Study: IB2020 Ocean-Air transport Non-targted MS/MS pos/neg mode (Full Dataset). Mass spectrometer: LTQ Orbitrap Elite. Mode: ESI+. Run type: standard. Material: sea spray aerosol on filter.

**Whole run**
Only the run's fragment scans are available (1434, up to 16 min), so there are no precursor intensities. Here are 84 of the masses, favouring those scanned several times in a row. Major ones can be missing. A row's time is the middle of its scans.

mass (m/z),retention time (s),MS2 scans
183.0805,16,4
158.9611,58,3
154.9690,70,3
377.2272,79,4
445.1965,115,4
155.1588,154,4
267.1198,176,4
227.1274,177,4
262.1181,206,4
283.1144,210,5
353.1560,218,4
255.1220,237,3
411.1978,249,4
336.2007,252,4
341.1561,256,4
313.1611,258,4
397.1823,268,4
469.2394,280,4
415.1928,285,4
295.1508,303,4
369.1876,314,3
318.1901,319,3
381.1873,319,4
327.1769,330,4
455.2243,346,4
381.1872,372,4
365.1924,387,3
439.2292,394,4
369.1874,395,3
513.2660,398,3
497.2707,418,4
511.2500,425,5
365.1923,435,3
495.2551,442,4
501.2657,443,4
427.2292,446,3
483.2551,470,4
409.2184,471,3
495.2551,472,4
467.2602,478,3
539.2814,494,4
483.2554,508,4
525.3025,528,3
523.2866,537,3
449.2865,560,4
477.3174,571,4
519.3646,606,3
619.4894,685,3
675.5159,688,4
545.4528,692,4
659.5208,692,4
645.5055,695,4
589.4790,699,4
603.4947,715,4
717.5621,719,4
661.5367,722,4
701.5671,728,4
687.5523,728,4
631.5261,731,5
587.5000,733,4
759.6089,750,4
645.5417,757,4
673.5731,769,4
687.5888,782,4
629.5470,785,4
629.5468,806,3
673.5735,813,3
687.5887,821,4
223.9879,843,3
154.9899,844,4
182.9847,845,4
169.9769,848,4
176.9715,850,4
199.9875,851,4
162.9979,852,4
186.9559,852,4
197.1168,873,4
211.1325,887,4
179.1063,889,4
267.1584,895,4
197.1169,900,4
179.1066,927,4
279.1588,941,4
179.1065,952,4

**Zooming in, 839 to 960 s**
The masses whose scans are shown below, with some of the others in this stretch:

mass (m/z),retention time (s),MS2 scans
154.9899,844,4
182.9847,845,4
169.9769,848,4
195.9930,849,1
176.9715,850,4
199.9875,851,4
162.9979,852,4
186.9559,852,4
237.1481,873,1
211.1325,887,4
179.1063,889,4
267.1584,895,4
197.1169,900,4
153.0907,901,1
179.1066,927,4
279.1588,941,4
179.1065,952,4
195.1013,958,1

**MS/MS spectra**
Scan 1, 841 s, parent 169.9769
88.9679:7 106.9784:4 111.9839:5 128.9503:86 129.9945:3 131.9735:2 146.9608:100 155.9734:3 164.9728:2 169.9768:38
Reads as inorganic or metal-containing ion. Confidence 0.80.

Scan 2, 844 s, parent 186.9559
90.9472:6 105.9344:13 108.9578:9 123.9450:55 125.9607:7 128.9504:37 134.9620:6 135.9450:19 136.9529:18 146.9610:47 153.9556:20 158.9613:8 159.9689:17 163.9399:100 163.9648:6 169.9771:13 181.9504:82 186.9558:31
Reads as inorganic or metal-containing ion. Confidence 0.80.

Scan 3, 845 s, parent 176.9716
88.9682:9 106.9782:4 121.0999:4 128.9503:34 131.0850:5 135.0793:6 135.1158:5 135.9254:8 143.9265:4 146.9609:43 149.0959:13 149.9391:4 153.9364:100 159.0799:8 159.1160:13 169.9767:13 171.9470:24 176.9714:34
Reads as inorganic or metal-containing ion. Confidence 0.80.

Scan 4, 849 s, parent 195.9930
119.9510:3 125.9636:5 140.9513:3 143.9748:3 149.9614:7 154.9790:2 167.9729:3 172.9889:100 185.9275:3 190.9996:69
Reads as inorganic or metal-containing ion. A better scan would help confirm this. Confidence 0.78.

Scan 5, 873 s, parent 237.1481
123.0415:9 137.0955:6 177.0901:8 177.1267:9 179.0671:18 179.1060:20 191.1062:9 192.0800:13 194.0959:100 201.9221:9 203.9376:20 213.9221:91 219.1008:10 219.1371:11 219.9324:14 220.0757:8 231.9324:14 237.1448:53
Ion formula probably C14H21O3+.

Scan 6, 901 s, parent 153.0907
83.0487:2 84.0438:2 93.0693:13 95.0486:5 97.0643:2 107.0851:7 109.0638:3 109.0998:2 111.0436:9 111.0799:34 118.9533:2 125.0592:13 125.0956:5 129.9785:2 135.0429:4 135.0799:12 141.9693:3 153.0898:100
Composition C9H13O2+; not identified further. Confidence 1.00.
Annotated peaks: 83.0487 C5H7O+ (loss of C4H6O); 93.0693 C7H9+ (loss of C2H4O2); 95.0486 C6H7O+ (loss of C3H6O); 97.0643 C6H9O+ (loss of C3H4O); 107.0851 C8H11+ (loss of CH2O2); 109.0638 C7H9O+ (loss of C2H4O); 109.0998 C8H13+ (loss of CO2); 111.0436 C6H7O2+ (loss of C3H6); 111.0799 C7H11O+ (loss of C2H2O); 125.0592 C7H9O2+ (loss of C2H4); 125.0956 C8H13O+ (loss of CO); 135.0799 C9H11O+ (loss of H2O); 153.0898 C9H13O2+ (precursor)

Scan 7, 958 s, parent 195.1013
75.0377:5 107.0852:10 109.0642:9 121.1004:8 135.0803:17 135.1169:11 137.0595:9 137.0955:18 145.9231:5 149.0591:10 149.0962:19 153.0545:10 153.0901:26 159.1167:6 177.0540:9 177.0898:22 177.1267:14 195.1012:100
C11H15O3+; most likely C11H14O3 as [M+H]+. No structure assigned. Confidence 0.84.
Annotated peaks: 107.0852 C8H11+ (loss of C3H4O3); 109.0642 C7H9O+ (loss of C4H6O2); 121.1004 C9H13+ (loss of C2H2O3); 135.0803 C9H11O+ (loss of C2H4O2); 137.0595 C8H9O2+ (loss of C3H6O); 137.0955 C9H13O+ (loss of C2H2O2); 149.0591 C9H9O2+ (loss of C2H6O); 149.0962 C10H13O+ (loss of CH2O2); 153.0545 C8H9O3+ (loss of C3H6); 153.0901 C9H13O2+ (loss of C2H2O); 177.0898 C11H13O2+ (loss of H2O); 195.1012 C11H15O3+ (precursor)

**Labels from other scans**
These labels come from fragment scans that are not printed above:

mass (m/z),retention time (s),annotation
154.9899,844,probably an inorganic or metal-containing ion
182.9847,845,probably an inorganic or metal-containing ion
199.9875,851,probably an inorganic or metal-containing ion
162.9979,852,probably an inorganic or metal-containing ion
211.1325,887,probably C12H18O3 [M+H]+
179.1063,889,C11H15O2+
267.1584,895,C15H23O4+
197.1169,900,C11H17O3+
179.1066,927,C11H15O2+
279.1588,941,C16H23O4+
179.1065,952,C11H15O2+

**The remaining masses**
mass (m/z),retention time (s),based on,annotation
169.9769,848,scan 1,probably an inorganic or metal-containing ion
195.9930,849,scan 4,probably an inorganic or metal-containing ion
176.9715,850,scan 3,probably an inorganic or metal-containing ion
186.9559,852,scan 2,probably an inorganic or metal-containing ion
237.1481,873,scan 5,tentatively C14H21O3+
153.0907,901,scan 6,C9H13O2+
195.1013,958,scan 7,probably C11H14O3 [M+H]+